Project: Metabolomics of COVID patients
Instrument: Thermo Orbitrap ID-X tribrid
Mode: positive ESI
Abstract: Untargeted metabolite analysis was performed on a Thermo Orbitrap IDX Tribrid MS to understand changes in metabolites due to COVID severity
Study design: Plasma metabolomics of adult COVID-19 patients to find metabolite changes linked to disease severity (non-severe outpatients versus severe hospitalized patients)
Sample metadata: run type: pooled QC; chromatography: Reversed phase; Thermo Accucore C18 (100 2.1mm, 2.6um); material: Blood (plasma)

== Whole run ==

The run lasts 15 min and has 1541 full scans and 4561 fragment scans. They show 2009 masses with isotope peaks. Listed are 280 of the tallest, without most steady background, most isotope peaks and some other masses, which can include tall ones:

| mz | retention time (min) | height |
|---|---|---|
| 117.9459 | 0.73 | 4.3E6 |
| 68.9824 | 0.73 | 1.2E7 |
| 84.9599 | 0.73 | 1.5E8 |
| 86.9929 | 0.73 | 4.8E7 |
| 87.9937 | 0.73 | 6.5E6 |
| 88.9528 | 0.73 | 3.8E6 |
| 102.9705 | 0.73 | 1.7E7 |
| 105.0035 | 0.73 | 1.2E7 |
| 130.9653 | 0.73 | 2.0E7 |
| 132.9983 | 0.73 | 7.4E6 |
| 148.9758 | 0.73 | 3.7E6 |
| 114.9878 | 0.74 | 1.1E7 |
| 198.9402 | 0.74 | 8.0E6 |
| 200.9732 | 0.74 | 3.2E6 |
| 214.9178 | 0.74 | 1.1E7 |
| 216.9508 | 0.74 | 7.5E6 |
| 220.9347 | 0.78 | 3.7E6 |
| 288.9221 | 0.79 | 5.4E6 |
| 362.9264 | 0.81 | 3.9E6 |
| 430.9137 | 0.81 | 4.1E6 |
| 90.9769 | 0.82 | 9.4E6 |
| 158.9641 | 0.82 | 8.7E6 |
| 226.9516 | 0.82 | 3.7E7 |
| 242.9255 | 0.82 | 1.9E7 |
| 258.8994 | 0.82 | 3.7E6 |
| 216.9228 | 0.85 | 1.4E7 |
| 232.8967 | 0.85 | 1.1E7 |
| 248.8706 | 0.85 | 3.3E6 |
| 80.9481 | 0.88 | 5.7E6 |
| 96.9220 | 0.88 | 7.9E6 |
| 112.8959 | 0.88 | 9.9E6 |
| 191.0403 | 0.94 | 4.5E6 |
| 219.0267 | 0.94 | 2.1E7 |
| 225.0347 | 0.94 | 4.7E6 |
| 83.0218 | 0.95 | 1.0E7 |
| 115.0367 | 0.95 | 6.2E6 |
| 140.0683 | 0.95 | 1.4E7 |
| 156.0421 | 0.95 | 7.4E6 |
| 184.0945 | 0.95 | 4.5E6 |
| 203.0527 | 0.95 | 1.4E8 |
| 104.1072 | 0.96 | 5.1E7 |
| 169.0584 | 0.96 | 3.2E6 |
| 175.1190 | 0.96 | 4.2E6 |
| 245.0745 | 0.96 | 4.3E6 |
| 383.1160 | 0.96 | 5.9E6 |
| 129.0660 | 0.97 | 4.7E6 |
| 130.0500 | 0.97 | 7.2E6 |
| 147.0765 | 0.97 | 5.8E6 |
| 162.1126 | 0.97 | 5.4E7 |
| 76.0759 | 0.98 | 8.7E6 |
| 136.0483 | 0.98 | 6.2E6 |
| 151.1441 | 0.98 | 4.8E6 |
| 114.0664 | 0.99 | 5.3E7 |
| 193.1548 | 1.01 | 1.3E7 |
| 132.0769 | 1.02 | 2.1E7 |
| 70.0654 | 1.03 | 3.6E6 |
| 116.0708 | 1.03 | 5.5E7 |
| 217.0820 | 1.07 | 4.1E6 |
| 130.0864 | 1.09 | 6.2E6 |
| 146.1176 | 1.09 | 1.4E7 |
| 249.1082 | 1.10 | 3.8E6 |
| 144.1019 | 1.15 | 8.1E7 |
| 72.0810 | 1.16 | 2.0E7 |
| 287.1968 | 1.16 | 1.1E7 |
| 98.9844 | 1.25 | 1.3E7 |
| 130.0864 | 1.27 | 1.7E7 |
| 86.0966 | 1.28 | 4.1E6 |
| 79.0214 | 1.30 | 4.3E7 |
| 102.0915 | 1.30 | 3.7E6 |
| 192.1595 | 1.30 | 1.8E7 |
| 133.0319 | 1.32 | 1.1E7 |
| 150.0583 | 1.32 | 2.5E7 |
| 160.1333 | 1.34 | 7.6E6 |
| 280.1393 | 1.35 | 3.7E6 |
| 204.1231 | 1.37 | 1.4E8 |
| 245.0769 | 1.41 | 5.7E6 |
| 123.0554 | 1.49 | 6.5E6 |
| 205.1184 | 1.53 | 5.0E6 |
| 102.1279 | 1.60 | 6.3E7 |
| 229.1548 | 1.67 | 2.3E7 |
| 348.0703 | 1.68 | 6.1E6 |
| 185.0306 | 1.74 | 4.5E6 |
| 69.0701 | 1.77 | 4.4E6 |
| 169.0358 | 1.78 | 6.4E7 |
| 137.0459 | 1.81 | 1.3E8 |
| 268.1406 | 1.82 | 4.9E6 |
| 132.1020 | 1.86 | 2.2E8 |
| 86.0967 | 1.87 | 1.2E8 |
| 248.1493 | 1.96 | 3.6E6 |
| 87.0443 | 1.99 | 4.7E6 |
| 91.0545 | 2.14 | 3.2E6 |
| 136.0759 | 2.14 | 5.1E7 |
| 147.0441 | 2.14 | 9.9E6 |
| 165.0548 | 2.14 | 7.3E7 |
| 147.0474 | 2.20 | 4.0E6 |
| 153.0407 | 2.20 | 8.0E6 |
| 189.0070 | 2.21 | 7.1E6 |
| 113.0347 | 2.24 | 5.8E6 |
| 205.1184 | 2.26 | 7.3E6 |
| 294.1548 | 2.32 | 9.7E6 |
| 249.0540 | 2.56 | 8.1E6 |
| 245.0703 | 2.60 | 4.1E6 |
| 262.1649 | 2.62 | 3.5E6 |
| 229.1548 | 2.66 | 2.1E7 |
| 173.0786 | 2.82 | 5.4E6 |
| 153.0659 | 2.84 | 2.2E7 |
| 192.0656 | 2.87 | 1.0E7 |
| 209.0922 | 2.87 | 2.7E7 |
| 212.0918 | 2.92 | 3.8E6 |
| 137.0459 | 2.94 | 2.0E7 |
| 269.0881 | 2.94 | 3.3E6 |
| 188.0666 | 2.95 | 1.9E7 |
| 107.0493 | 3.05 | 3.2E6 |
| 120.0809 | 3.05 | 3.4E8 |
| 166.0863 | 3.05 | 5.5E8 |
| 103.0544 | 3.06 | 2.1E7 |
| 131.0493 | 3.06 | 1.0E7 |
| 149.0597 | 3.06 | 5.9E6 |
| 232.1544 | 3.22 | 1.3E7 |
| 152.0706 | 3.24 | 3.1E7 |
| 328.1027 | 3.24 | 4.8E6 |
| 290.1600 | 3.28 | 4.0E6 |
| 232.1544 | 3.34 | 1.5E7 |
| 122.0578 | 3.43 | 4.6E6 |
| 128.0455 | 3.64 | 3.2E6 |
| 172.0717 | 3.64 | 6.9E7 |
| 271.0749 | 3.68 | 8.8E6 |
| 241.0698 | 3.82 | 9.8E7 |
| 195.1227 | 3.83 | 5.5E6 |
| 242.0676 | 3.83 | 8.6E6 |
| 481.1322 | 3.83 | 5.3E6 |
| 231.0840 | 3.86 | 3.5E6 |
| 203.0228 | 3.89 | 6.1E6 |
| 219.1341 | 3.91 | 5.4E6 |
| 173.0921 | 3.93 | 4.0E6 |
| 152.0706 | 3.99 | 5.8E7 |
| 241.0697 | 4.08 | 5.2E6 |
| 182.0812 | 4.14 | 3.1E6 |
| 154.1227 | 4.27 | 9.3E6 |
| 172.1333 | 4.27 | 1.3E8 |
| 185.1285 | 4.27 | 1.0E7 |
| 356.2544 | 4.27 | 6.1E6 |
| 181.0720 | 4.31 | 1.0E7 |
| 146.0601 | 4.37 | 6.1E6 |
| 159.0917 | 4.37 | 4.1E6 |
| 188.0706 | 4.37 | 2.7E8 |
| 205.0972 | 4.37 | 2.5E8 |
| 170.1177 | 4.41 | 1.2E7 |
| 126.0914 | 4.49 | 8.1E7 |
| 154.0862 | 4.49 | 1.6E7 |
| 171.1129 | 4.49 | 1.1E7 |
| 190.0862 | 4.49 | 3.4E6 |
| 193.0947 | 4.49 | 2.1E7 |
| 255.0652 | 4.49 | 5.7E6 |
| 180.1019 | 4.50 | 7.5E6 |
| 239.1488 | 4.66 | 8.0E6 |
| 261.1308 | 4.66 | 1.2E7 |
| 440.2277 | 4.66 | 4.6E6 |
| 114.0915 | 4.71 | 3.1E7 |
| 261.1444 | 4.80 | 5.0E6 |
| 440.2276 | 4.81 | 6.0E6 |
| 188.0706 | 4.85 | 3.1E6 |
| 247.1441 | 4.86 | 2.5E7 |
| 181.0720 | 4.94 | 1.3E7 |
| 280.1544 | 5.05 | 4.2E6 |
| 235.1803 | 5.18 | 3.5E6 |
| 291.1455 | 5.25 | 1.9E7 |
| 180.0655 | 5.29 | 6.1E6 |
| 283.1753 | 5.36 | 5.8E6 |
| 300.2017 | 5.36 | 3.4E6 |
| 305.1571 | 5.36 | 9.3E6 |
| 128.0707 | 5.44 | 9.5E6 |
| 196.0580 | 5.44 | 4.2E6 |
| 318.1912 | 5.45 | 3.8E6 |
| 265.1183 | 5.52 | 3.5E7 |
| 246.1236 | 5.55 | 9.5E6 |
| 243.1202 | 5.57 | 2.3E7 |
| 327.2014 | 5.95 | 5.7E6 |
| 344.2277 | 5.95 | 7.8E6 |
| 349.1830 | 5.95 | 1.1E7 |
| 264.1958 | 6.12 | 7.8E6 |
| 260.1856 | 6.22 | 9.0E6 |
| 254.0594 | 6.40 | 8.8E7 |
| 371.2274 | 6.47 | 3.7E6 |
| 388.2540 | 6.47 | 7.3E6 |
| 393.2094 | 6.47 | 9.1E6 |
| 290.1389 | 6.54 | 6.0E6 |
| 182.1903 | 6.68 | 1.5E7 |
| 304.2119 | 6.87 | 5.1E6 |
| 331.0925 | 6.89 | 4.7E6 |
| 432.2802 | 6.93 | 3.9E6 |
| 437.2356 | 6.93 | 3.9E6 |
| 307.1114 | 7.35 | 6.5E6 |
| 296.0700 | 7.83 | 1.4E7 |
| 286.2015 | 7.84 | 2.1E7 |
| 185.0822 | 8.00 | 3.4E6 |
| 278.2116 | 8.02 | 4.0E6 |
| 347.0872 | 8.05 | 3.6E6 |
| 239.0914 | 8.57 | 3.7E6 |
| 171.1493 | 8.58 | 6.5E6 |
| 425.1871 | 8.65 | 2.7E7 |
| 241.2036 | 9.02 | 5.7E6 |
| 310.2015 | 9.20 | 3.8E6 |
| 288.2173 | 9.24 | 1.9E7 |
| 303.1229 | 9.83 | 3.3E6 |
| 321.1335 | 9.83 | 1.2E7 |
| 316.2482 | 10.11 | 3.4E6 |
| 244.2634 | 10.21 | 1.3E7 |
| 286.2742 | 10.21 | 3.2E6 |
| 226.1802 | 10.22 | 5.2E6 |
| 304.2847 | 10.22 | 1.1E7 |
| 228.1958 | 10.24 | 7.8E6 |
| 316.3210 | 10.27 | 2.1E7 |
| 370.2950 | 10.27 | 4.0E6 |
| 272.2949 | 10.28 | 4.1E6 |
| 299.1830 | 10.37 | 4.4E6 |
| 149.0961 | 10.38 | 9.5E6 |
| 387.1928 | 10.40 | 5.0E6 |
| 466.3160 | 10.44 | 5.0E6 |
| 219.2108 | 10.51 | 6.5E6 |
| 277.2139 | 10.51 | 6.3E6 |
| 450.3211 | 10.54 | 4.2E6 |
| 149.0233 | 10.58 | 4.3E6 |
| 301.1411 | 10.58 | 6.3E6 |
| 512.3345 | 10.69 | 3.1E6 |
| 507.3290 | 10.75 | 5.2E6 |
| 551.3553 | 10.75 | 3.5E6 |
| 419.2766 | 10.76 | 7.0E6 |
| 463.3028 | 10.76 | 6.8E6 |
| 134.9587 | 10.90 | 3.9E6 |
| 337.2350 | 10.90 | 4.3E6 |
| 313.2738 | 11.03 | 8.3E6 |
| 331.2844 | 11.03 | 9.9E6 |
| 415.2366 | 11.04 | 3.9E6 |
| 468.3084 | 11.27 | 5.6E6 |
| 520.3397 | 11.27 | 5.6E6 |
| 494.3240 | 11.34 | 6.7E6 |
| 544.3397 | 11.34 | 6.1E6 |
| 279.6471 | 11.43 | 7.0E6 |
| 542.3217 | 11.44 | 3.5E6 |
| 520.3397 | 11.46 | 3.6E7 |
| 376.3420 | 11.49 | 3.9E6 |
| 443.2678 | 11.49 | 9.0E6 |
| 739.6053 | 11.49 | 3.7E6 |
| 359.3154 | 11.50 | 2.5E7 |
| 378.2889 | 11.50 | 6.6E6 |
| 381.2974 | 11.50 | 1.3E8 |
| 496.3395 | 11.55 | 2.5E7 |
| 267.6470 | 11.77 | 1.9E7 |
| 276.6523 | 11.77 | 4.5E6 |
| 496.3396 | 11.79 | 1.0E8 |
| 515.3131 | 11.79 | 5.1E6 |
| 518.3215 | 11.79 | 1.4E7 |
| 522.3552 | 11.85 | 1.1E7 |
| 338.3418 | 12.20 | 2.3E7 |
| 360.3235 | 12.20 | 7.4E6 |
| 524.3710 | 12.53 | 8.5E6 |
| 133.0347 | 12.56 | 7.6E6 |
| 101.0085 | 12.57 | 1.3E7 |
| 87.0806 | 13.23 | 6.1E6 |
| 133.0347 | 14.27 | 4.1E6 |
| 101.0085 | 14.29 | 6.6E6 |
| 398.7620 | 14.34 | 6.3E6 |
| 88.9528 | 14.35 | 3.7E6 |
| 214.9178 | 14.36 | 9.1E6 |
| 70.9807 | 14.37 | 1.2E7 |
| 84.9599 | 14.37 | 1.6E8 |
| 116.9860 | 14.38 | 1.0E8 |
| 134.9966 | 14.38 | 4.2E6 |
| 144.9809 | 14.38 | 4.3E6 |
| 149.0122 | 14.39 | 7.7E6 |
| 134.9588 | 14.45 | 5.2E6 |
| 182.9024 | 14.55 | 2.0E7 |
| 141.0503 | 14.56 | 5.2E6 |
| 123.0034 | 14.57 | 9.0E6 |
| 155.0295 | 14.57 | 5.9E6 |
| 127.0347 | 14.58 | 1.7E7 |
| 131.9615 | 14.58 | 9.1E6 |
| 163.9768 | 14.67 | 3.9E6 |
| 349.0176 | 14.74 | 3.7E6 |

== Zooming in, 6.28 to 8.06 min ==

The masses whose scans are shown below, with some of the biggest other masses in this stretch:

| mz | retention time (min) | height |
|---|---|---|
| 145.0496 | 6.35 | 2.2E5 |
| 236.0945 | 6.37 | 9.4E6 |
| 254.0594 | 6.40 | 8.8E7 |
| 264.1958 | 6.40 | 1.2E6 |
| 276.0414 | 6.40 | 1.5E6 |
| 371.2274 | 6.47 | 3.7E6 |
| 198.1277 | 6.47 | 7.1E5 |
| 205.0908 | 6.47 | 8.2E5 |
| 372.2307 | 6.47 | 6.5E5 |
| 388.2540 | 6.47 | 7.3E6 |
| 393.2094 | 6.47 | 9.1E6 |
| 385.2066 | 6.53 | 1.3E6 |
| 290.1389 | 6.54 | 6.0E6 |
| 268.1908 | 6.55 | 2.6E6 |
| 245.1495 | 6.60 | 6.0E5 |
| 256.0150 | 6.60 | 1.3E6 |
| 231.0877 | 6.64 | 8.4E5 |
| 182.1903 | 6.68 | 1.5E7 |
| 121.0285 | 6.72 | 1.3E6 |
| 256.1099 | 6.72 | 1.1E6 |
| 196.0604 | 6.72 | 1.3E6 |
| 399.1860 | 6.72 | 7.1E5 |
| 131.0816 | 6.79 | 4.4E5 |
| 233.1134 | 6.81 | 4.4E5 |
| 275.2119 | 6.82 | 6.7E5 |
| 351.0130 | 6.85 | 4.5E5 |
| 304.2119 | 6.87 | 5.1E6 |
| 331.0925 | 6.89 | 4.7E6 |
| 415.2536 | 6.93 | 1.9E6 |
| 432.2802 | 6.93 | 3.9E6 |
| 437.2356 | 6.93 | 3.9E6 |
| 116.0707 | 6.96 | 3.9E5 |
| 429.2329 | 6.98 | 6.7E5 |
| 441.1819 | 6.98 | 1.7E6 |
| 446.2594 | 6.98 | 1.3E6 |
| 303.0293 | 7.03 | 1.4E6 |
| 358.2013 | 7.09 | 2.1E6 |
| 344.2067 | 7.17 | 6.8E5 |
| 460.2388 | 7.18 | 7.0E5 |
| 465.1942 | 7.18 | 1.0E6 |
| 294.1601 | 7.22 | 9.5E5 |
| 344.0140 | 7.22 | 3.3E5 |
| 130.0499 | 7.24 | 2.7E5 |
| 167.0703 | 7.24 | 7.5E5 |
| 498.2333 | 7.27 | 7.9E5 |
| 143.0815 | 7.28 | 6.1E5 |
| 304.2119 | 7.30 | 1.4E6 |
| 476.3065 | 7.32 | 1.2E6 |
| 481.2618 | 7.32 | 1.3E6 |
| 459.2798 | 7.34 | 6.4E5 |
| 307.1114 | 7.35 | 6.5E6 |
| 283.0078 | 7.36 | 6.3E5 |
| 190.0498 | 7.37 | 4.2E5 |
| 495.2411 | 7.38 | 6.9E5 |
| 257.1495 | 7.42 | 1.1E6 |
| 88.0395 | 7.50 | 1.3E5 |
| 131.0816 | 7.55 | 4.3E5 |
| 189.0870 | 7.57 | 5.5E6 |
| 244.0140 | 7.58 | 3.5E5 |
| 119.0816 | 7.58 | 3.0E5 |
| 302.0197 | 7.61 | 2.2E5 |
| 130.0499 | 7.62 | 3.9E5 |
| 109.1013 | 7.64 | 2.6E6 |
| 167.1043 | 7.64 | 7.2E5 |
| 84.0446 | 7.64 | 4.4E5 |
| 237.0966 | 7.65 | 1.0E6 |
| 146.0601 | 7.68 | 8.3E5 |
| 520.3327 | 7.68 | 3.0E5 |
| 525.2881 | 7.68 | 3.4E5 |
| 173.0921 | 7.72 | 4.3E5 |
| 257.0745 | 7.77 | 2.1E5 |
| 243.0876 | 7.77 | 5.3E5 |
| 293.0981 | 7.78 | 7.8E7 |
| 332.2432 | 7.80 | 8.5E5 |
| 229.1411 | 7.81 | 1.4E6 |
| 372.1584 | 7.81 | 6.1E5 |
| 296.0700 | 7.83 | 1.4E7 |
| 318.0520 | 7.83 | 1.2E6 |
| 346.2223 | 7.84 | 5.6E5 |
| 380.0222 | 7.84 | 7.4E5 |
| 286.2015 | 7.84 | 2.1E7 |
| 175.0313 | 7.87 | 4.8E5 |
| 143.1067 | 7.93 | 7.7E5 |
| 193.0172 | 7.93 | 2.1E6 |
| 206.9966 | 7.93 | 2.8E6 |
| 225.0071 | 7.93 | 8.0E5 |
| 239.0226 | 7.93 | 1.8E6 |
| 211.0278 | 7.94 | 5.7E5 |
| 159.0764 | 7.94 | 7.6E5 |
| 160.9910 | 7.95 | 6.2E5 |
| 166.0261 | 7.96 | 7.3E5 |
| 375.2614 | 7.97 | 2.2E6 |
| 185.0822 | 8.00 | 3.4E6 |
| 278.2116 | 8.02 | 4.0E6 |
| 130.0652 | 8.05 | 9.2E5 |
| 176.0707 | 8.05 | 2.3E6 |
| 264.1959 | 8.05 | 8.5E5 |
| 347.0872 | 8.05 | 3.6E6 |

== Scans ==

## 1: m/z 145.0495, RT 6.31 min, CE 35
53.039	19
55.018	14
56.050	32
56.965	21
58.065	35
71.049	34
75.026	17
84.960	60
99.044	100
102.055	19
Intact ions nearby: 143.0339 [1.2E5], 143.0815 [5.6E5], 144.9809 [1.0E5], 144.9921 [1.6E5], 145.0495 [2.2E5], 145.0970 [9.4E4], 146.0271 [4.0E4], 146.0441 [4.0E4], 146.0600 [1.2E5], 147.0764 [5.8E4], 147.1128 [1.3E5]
Ion formula C6H9O4+; adduct and structure open. The spectrum may be mixed.

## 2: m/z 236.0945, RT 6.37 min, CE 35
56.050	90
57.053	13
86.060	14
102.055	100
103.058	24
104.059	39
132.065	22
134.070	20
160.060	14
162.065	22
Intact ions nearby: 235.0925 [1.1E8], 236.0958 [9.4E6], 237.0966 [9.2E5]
Best ion formula, uncertain: C9H18NO4S+. This spectrum alone may not be enough to confirm it. (p = 0.59).
Peak formulas, by exact mass:
56.050 = C3H6N+
86.060 = C4H8NO+
102.055 = C4H8NO2+
132.065 = C5H10NO3+
160.060 = C6H10NO4+ (C3H8S lost)

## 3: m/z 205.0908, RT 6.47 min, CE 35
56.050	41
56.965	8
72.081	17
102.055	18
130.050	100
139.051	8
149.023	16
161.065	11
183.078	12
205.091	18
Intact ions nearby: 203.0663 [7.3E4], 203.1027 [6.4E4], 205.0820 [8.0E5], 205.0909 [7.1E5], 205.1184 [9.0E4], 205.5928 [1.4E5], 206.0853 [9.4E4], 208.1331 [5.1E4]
No confident match or formula. The spectrum may be mixed.

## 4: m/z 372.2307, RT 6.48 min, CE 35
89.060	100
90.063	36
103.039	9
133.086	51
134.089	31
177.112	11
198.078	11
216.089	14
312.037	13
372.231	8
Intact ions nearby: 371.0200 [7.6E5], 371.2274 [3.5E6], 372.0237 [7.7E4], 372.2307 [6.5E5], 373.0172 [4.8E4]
Likely Octaethylene glycol, OCCOCCOCCOCCOCCOCCOCCOCCO (C16H34O9, [M+H]+). What was isolated is the M+1 isotope of that ion. (p = 0.83)

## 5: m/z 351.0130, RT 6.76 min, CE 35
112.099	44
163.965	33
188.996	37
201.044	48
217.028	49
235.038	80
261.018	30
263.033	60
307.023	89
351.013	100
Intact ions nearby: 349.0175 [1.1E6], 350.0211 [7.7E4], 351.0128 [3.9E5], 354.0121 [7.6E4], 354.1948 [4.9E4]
Ranked ion formulas (unconfirmed): C10H11N2O10S+, score 0.43. Losses from the precursor: CO2 to 307.023.

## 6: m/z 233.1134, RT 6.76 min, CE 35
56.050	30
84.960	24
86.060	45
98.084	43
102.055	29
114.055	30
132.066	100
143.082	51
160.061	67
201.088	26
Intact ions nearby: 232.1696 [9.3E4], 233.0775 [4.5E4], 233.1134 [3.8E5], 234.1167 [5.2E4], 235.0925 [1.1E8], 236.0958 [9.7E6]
Best ion formula, uncertain: C9H17N2O5+. (p = 0.78).
Peak formulas, by exact mass:
56.050 = C3H6N+
86.060 = C4H8NO+
102.055 = C4H8NO2+
114.055 = C5H8NO2+
132.066 = C5H10NO3+
143.082 = C6H11N2O2+ (C3H6O3 lost)
160.061 = C6H10NO4+ (C3H7NO lost)
201.088 = C8H13N2O4+ (CH4O lost)

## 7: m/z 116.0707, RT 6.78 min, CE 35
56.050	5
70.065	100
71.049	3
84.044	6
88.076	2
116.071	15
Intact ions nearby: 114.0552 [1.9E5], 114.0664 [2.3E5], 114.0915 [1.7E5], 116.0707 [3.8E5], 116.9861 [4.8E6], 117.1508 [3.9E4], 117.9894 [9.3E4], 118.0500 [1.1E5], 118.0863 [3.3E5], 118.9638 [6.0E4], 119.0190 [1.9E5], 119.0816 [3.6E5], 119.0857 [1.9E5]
C5H10NO2+; most likely C5H9NO2 as [M+H]+. No structure assigned. (p = 0.86).
Candidates for C5H9NO2 [M+H]+, with the chance of each:
Proline, O=C(O)C1CCCN1, p=36%
none of these, p=64%
Peak formulas, by exact mass:
56.050 = C3H6N+ (C2H4O2 lost)
70.065 = C4H8N+ (CH2O2 lost)
84.044 = C4H6NO+ (CH4O lost)
116.071 = C5H10NO2+ precursor

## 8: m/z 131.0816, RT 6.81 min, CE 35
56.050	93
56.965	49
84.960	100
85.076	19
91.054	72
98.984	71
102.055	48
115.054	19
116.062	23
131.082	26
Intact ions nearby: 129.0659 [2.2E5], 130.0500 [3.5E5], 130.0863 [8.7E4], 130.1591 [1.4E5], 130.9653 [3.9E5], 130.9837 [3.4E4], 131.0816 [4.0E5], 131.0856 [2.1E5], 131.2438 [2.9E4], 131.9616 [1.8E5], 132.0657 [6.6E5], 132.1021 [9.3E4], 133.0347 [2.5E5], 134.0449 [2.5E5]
C5H11N2O2+; most likely C5H10N2O2 as [M+H]+. No structure assigned. Some main peaks are unassigned, so the spectrum may be mixed. The spectrum may be mixed.

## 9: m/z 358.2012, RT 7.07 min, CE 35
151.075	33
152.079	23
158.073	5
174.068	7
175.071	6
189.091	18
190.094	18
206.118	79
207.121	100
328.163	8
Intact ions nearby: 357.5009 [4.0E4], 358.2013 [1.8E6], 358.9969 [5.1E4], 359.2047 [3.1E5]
Fragments with one fitting formula: 151.075 C9H11O2+.

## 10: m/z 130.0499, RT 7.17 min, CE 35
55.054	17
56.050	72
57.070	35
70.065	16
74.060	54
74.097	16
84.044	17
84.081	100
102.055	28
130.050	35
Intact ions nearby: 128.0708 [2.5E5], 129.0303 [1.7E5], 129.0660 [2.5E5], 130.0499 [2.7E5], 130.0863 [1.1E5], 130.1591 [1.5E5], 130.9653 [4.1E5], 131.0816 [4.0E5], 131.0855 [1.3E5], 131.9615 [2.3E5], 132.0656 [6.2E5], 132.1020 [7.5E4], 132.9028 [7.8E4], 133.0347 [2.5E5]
Ion formula C5H8NO3+; adduct and structure open. Possibly formed in the source. (p = 0.95).
Peak formulas, by exact mass:
55.054 = C4H7+ (CHNO3 lost)
56.050 = C3H6N+ (C2H2O3 lost)
74.060 = C3H8NO+ (C2O2 lost)
84.044 = C4H6NO+ (CH2O2 lost)
102.055 = C4H8NO2+ (CO lost)
130.050 = C5H8NO3+ precursor

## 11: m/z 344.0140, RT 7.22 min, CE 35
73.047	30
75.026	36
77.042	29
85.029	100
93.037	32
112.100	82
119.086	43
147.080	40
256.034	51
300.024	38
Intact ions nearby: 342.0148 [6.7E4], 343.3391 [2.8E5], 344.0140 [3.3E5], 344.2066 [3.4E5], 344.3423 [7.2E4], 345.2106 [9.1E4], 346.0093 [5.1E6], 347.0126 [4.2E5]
Losses from the precursor: CO2 to 300.024. Fragments with one fitting formula: 119.086 C9H11+, 85.029 C4H5O2+. The spectrum may be mixed.

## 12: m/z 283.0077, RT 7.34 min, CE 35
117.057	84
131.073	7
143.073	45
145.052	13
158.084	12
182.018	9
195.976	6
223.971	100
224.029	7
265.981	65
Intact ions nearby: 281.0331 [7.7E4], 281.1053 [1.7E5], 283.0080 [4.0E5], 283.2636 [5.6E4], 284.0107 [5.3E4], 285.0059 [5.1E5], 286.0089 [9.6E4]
[M+H]+ of C11H11BrN2O2; a weak lead is 5-Bromo-tryptophan, NC(Cc1c[nH]c2ccc(Br)cc12)C(=O)O or something close to it. (p = 0.51). Likely class: Indoles and derivatives.
Candidates for C11H11BrN2O2 [M+H]+, with the chance of each:
5-Bromo-tryptophan, NC(Cc1c[nH]c2ccc(Br)cc12)C(=O)O, p=22%
2-amino-3-(6-bromo-1H-indol-3-yl)propanoic acid, NC(Cc1c[nH]c2cc(Br)ccc12)C(=O)O, p=18%
none of these, p=60%
Peak formulas, by exact mass:
117.057 = C8H7N+•
143.073 = C10H9N+•
145.052 = C9H7NO+•
158.084 = C10H10N2+•
195.976 = C8H7BrN+ (C3H5NO2 lost)
223.971 = C9H7BrNO+ (C2H5NO lost)
265.981 = C11H9BrNO2+ (NH3 lost)

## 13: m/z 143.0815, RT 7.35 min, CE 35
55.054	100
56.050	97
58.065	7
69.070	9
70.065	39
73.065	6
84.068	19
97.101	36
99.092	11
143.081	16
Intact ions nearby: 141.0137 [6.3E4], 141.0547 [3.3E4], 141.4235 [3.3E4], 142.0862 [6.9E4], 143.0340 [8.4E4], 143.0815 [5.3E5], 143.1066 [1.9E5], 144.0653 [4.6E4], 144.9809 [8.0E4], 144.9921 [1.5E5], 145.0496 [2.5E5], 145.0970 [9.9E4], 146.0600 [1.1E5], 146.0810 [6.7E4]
[M+H]+ of C6H10N2O2; a weak lead is 1,5,6,7,8,8a-hexahydro-[1,3]oxazolo[3,4-a]pyrazin-3-one, O=C1OCC2CNCCN12 or something close to it. (p = 0.52).
Candidates for C6H10N2O2 [M+H]+, with the chance of each:
1,5,6,7,8,8a-hexahydro-[1,3]oxazolo[3,4-a]pyrazin-3-one, O=C1OCC2CNCCN12, p=21%
none of these, p=79%
Peak formulas, by exact mass:
55.054 = C4H7+ (C2H4N2O2 lost)
56.050 = C3H6N+ (C3H5NO2 lost)
58.065 = C3H8N+ (C3H3NO2 lost)
69.070 = C5H9+ (CH2N2O2 lost)
70.065 = C4H8N+ (C2H3NO2 lost)
73.065 = C4H9O+ (C2H2N2O lost)
99.092 = C5H11N2+ (CO2 lost)
143.081 = C6H11N2O2+ precursor

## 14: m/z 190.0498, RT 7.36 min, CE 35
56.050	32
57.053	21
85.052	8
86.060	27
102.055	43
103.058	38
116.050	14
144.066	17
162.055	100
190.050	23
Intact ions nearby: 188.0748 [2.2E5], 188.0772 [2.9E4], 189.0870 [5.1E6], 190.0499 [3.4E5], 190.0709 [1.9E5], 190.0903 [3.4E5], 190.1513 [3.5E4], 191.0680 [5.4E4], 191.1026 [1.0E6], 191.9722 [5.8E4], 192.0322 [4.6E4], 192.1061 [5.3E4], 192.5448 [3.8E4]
C10H8NO3+; most likely C10H7NO3 as [M+H]+. No structure assigned. The spectrum may be mixed.

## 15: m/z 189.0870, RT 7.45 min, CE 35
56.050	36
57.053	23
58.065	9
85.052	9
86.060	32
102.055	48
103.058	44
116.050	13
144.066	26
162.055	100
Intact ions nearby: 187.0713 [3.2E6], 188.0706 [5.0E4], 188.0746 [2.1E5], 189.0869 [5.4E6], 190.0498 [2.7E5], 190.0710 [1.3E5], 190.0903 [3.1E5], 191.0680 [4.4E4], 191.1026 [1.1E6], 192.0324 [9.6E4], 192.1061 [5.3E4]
Ion formula C7H13N2O4+; adduct and structure open. Some main peaks are unassigned, so the spectrum may be mixed.

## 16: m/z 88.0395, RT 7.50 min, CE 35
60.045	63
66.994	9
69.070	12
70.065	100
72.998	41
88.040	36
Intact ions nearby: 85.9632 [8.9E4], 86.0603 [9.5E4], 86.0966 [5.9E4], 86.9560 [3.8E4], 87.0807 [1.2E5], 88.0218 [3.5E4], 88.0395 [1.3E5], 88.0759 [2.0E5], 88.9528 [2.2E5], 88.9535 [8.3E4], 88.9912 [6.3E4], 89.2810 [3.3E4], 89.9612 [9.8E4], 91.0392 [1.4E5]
C3H6NO2+; most likely C3H5NO2 as [M+H]+. No structure assigned. The spectrum may be mixed.

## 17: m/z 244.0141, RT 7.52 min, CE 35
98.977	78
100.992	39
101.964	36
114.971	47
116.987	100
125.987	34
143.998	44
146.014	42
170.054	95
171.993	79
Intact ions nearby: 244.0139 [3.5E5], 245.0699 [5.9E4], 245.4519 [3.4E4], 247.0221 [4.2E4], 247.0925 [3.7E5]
Reads as iron adduct ion (FeC7H12N2O4+). (p = 0.89)

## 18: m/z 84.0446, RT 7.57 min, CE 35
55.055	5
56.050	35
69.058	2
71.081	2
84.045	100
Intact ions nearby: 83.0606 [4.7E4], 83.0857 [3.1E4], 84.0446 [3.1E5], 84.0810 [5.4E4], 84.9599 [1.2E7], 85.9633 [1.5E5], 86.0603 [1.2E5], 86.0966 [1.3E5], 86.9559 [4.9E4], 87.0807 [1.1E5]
C4H6NO+; most likely C4H5NO as [M+H]+. No structure assigned. (p = 0.80).
Peak formulas, by exact mass:
56.050 = C3H6N+ (CO lost)
84.045 = C4H6NO+ precursor

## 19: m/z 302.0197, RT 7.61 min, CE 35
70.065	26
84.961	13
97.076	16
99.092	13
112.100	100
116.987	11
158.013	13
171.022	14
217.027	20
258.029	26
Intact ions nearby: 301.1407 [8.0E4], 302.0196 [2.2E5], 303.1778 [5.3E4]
Reads as iron adduct ion (FeC9H14N2O6+). A better scan would help confirm this. (p = 0.75)

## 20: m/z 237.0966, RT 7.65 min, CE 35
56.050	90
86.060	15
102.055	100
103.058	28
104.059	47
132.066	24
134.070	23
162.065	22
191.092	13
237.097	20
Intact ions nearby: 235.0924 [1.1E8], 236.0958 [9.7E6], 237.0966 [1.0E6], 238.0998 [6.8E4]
Losses from the precursor: CH2O2 to 191.092, C2H5NO2 to 162.065. Fragments with one fitting formula: 132.066 C5H10NO3+, 102.055 C4H8NO2+, 86.060 C4H8NO+, 56.050 C3H6N+.

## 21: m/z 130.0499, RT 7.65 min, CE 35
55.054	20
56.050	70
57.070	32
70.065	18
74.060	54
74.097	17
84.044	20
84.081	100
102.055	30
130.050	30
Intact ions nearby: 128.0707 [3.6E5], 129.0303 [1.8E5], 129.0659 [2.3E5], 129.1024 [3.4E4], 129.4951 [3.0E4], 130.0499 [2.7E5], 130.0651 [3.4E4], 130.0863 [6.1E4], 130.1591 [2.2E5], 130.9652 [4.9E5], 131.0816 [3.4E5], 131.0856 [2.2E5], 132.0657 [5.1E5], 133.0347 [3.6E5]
Ion formula C5H8NO3+; adduct and structure open. (p = 0.95) The spectrum may be mixed.
Peak formulas, by exact mass:
55.054 = C4H7+ (CHNO3 lost)
56.050 = C3H6N+ (C2H2O3 lost)
74.060 = C3H8NO+ (C2O2 lost)
84.044 = C4H6NO+ (CH2O2 lost)
102.055 = C4H8NO2+ (CO lost)
130.050 = C5H8NO3+ precursor

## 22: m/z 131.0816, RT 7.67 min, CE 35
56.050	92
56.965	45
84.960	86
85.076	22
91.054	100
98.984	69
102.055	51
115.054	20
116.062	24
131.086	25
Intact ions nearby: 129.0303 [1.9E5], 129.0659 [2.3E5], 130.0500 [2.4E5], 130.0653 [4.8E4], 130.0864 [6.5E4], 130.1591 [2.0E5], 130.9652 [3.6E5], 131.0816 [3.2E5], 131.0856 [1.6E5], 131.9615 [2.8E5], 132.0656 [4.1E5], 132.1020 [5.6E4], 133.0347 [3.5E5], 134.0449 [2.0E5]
C5H11N2O2+; most likely C5H10N2O2 as [M+H]+. No structure assigned. Some main peaks are unassigned, so the spectrum may be mixed. The spectrum may be mixed.

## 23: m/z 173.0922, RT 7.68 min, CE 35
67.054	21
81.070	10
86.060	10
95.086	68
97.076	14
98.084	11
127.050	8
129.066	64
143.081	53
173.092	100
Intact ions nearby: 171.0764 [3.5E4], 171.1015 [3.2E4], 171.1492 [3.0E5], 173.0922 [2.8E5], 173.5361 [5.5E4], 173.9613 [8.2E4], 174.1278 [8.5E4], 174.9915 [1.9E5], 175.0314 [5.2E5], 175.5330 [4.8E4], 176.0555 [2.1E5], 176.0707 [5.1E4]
Ion formula C7H13N2O3+; adduct and structure open. (p = 0.98).
Peak formulas, by exact mass:
67.054 = C5H7+
81.070 = C6H9+ (CH4N2O3 lost)
86.060 = C4H8NO+ (C3H5NO2 lost)
97.076 = C5H9N2+ (C2H4O3 lost)
127.050 = C5H7N2O2+ (C2H6O lost)
129.066 = C5H9N2O2+ (C2H4O lost)
143.081 = C6H11N2O2+ (CH2O lost)
173.092 = C7H13N2O3+ precursor

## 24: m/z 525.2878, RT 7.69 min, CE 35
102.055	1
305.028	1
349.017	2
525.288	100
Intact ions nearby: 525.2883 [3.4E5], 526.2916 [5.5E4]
Ion formula C22H46NaO12+; adduct and structure open. Another ion of the same compound would help confirm this.

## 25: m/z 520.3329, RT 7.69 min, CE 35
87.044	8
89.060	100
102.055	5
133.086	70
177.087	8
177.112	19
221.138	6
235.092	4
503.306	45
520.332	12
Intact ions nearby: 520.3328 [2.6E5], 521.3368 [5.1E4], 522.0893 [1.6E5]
C22H46O12, [M+NH4]+: undecaethylene glycol or an isomer (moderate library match). OCCOCCOCCOCCOCCOCCOCCOCCOCCOCCOCCO.
Peak formulas, by exact mass:
87.044 = C4H7O2+
89.060 = C4H9O2+
133.086 = C6H13O3+
177.112 = C8H17O4+
221.138 = C10H21O5+
503.306 = C22H47O12+ (NH3 lost)
520.332 = C22H50NO12+ precursor

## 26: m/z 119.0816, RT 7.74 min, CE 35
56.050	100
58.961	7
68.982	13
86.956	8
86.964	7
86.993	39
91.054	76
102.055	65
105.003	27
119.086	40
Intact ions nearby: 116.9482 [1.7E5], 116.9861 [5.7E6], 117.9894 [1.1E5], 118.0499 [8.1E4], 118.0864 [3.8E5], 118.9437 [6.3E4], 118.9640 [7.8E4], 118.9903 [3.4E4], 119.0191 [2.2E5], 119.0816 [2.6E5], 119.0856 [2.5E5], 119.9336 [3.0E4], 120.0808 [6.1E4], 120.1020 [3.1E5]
C4H11N2O2+; most likely C4H10N2O2 as [M+H]+. No structure assigned. (p = 0.80) The spectrum may be mixed.
Candidates for C4H10N2O2 [M+H]+, with the chance of each:
2,4-Diaminobutyric acid, NCCC(N)C(=O)O, p=47%
N-(2-Aminoethyl)glycine, NCCNCC(=O)O, p=15%
2,3-diaminobutanoic acid, CC(N)C(N)C(=O)O, p=3%
none of these, p=35%
Peak formulas, by exact mass:
56.050 = C3H6N+ (CH5NO2 lost)
102.055 = C4H8NO2+ (NH3 lost)

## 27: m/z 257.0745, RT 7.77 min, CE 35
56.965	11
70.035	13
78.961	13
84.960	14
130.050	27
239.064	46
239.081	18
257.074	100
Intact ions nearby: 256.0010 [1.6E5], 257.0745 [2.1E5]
[M+Na]+ of C8H14N2O6; best candidate, uncertain: Ethylenediaminetriacetic acid, O=C(O)CNCCN(CC(=O)O)CC(=O)O. Another ion of the same compound would help confirm this. (p = 0.56).
Peak formulas, by exact mass:
130.050 = C5H8NO3+
239.064 = C8H12N2NaO5+ (H2O lost)
257.074 = C8H14N2NaO6+ precursor

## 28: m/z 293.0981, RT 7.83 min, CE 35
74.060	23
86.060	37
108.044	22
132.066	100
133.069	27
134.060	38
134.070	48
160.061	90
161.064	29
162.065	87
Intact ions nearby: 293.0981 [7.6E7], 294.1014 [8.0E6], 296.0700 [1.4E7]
Likely EDTA, O=C(O)CN(CCN(CC(=O)O)CC(=O)O)CC(=O)O (C10H16N2O8, [M+H]+). (p = 0.75).
Candidates for C10H16N2O8 [M+H]+, with the chance of each:
EDTA, O=C(O)CN(CCN(CC(=O)O)CC(=O)O)CC(=O)O, p=75%
CC(N(CC(=O)O)CC(=O)O)N(CC(=O)O)CC(=O)O, p=3%
none of these, p=22%
Peak formulas, by exact mass:
74.060 = C3H8NO+
86.060 = C4H8NO+
108.044 = C6H6NO+
132.066 = C5H10NO3+
134.060 = C8H8NO+
160.061 = C6H10NO4+ (piece *CCN(CC(=O)O)CC(=O)O)

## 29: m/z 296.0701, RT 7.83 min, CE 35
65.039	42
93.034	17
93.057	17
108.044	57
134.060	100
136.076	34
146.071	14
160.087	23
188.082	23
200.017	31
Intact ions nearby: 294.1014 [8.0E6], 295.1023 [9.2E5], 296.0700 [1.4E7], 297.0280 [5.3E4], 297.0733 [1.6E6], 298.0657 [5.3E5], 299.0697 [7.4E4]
Formula C12H13N3O4S, ion [M+H]+. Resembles Acetyl-sulfamethoxazole (CC(=O)Nc1ccc(S(=O)(=O)Nc2cc(C)on2)cc1) but not peak for peak; possibly an isomer.
Peak formulas, by exact mass:
65.039 = C5H5+
93.034 = C6H5O+
93.057 = C6H7N+•
108.044 = C6H6NO+
134.060 = C8H8NO+
136.076 = C8H10NO+
146.071 = C8H8N3+
160.087 = C9H10N3+
188.082 = C10H10N3O+

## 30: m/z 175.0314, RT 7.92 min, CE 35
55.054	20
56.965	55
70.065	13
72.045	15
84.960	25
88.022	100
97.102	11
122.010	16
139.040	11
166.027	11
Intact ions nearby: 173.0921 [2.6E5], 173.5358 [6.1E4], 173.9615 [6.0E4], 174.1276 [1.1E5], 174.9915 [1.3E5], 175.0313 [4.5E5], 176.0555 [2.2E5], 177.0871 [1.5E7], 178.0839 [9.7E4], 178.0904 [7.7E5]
Possibly a dimer of the ion at 88.022.

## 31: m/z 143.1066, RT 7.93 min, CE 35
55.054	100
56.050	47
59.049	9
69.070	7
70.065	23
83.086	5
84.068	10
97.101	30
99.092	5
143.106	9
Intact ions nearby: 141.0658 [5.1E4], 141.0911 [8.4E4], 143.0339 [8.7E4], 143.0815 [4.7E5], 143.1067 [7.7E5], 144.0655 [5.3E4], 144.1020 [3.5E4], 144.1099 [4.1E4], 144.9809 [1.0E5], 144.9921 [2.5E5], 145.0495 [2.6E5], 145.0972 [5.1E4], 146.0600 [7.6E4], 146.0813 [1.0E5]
Losses from the precursor: CH2O2 to 97.101. Fragments with one fitting formula: 97.101 C7H13+, 70.065 C4H8N+, 69.070 C5H9+, 59.049 C3H7O+, 55.054 C4H7+.

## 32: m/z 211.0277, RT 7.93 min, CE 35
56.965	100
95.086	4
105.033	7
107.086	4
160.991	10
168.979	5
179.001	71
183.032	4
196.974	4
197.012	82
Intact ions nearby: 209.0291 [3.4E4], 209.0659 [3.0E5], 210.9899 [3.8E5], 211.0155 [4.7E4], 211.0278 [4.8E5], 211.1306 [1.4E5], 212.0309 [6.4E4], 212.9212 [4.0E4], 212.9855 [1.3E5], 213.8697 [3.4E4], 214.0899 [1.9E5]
Reads as calcium adduct ion (CaC8H11O4+). (p = 0.65) The spectrum may be mixed.

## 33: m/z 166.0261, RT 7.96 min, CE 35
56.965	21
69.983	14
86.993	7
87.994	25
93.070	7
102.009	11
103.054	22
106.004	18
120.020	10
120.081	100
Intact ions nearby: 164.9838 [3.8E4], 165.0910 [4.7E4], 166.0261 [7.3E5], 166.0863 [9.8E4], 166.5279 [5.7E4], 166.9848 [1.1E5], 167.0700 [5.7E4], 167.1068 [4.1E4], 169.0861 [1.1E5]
Losses from the precursor: CH2O2 to 120.020, C2H4O2 to 106.004, CH2O2 + H2O to 102.009.

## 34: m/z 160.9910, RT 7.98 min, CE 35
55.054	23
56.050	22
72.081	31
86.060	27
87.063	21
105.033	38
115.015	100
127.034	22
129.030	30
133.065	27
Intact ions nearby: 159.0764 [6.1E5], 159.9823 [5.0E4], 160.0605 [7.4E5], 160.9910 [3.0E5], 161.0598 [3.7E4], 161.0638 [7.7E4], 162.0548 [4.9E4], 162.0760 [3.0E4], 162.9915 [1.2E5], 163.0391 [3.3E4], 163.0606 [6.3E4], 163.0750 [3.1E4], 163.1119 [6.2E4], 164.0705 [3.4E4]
Not annotated.

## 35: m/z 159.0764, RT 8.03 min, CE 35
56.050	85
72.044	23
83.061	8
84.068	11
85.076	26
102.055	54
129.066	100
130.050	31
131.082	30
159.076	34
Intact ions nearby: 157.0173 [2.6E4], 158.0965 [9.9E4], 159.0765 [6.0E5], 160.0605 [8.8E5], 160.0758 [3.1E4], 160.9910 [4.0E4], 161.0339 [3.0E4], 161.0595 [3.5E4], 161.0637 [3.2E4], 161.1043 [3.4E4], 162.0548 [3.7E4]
Ion formula C6H11N2O3+; adduct and structure open. (p = 0.99).
Candidates for C6H10N2O3 [M+H]+, with the chance of each:
2-(2-oxopiperazin-1-yl)acetic acid, O=C(O)CN1CCNCC1=O, p=14%
none of these, p=86%
Peak formulas, by exact mass:
56.050 = C3H6N+
72.044 = C3H6NO+ (C3H5NO2 lost)
83.061 = C4H7N2+ (C2H4O3 lost)
85.076 = C4H9N2+ (C2H2O3 lost)
102.055 = C4H8NO2+ (C2H3NO lost)
129.066 = C5H9N2O2+ (CH2O lost)
130.050 = C5H8NO3+ (CH3N lost)
131.082 = C5H11N2O2+ (CO lost)
159.076 = C6H11N2O3+ precursor

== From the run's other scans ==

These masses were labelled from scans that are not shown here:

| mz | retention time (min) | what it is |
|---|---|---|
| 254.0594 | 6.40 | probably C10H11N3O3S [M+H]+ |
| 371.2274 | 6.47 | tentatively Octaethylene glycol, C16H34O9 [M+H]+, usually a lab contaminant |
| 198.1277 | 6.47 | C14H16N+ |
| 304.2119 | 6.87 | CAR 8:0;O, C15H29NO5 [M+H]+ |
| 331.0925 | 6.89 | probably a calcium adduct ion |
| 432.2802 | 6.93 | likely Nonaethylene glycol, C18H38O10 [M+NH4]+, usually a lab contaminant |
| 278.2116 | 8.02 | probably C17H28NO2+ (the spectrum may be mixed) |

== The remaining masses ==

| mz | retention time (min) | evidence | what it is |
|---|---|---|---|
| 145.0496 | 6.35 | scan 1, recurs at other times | probably C6H9O4+ (the spectrum may be mixed) (perhaps background, or a peak's tail) |
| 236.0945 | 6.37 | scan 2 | tentatively C9H18NO4S+ |
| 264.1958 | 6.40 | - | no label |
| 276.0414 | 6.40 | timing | probably [M+Na]+ of the molecule that gives 254.0594 (C10H11N3O3S) |
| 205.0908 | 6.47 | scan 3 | no label |
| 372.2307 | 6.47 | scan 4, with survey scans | probably an isotope peak of 371.2274 |
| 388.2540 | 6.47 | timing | probably [M+NH4]+ of the molecule that gives 371.2274 (tentatively Octaethylene glycol), usually a lab contaminant |
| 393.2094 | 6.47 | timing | probably [M+Na]+ of the molecule that gives 371.2274 (tentatively Octaethylene glycol), usually a lab contaminant |
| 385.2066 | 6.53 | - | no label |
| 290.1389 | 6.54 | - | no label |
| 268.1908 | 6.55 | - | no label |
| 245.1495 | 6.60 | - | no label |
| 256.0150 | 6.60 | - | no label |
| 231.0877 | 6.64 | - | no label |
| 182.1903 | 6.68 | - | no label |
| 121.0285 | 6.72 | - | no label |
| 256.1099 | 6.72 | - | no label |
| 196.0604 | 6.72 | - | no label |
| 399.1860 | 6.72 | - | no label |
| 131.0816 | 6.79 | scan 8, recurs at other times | probably C5H10N2O2 [M+H]+ (the spectrum may be mixed) (perhaps background, or a peak's tail) |
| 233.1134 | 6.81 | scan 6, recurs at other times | tentatively C9H17N2O5+ (perhaps background, or a peak's tail) |
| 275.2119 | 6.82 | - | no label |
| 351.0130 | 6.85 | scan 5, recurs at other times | no label (perhaps background, or a peak's tail) |
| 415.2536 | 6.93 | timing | probably [M+H]+ of the molecule that gives 432.2802 (likely Nonaethylene glycol), usually a lab contaminant |
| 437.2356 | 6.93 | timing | probably [M+Na]+ of the molecule that gives 432.2802 (likely Nonaethylene glycol), usually a lab contaminant |
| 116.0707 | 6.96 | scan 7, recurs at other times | probably C5H9NO2 [M+H]+ (perhaps background, or a peak's tail) |
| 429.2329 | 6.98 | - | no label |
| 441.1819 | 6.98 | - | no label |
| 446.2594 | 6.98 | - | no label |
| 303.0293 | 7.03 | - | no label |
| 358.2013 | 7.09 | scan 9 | no label |
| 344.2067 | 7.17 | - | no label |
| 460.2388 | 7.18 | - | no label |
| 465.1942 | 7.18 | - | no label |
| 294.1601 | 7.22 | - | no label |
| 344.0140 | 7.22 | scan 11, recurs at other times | no label (perhaps background, or a peak's tail) |
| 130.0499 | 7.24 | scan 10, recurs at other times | C5H8NO3+ (perhaps background, or a peak's tail) |
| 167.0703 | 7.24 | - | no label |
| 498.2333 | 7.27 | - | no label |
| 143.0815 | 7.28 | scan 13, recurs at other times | tentatively 1,5,6,7,8,8a-hexahydro-[1,3]oxazolo[3,4-a]pyrazin-3-one or an isomer, C6H10N2O2 [M+H]+ (perhaps background, or a peak's tail) |
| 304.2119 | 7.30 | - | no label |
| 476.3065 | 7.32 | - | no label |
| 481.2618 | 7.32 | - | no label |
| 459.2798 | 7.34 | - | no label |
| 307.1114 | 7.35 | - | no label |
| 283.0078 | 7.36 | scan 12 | tentatively 5-Bromo-tryptophan or an isomer, C11H11BrN2O2 [M+H]+ |
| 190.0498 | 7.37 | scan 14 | probably C10H7NO3 [M+H]+ (the spectrum may be mixed) |
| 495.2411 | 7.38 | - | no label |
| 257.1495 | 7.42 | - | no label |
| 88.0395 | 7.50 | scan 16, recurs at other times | probably C3H5NO2 [M+H]+ (the spectrum may be mixed) (perhaps background, or a peak's tail) |
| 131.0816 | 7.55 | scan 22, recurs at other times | probably C5H10N2O2 [M+H]+ (the spectrum may be mixed) (perhaps background, or a peak's tail) |
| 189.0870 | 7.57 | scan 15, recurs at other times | probably C7H13N2O4+ (the spectrum may be mixed) (perhaps background, or a peak's tail) |
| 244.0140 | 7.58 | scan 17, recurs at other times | probably an iron adduct ion (perhaps background, or a peak's tail) |
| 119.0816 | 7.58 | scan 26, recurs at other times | probably C4H10N2O2 [M+H]+ (the spectrum may be mixed) (perhaps background, or a peak's tail) |
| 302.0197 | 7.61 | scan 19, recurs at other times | probably an iron adduct ion (perhaps background, or a peak's tail) |
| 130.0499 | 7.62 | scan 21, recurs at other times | C5H8NO3+ (the spectrum may be mixed) (perhaps background, or a peak's tail) |
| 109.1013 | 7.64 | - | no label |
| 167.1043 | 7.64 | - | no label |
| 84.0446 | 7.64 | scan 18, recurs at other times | probably C4H5NO [M+H]+ (perhaps background, or a peak's tail) |
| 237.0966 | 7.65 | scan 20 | no label |
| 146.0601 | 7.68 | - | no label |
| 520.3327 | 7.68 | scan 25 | tentatively undecaethylene glycol or an isomer, C22H46O12 [M+NH4]+, usually a lab contaminant |
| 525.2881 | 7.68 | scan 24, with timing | probably [M+Na]+ of the molecule that gives 520.3327 (tentatively undecaethylene glycol or an isomer), usually a lab contaminant |
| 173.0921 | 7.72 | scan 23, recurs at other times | C7H13N2O3+ (perhaps background, or a peak's tail) |
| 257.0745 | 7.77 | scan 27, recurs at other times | tentatively Ethylenediaminetriacetic acid, C8H14N2O6 [M+Na]+ (perhaps background, or a peak's tail) |
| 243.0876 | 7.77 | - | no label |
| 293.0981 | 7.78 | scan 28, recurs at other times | likely EDTA, C10H16N2O8 [M+H]+, usually a lab contaminant (perhaps background, or a peak's tail) |
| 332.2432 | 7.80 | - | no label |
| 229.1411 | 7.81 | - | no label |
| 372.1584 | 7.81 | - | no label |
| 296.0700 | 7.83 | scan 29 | tentatively Acetyl-sulfamethoxazole or an isomer, C12H13N3O4S [M+H]+ |
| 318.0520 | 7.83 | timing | probably [M+Na]+ of the molecule that gives 296.0700 (tentatively Acetyl-sulfamethoxazole or an isomer) |
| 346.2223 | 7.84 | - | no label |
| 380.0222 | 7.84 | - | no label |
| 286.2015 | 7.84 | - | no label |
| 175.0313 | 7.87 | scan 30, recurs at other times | no label (perhaps background, or a peak's tail) |
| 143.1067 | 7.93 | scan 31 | no label |
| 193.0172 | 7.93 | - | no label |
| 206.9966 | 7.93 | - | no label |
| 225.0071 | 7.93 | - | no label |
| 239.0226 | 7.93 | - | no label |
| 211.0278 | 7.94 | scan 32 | probably a calcium adduct ion |
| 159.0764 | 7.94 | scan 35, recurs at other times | C6H11N2O3+ (perhaps background, or a peak's tail) |
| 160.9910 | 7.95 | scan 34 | no label |
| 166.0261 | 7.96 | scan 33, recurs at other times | no label (perhaps background, or a peak's tail) |
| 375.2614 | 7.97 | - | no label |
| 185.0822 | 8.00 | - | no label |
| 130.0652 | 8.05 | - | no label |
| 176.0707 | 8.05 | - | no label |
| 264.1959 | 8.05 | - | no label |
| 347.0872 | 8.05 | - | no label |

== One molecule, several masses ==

- At 6.40 min, 2 masses probably come from one molecule, C10H11N3O3S: 254.0594 [M+H]+ and 276.0414 [M+Na]+.
- At 6.47 min, 3 masses probably come from one molecule, tentatively Octaethylene glycol (C16H34O9), usually a lab contaminant: 371.2274 [M+H]+, 393.2094 [M+Na]+ and 388.2540 [M+NH4]+.
- At 6.93 min, 3 masses probably come from one molecule, likely Nonaethylene glycol (C18H38O10), usually a lab contaminant: 432.2802 [M+NH4]+, 415.2536 [M+H]+ and 437.2356 [M+Na]+.
- At 7.68 min, 2 masses probably come from one molecule, tentatively undecaethylene glycol or an isomer (C22H46O12), usually a lab contaminant: 520.3327 [M+NH4]+ and 525.2881 [M+Na]+.
- At 7.83 min, 2 masses probably come from one molecule, tentatively Acetyl-sulfamethoxazole or an isomer (C12H13N3O4S): 296.0700 [M+H]+ and 318.0520 [M+Na]+.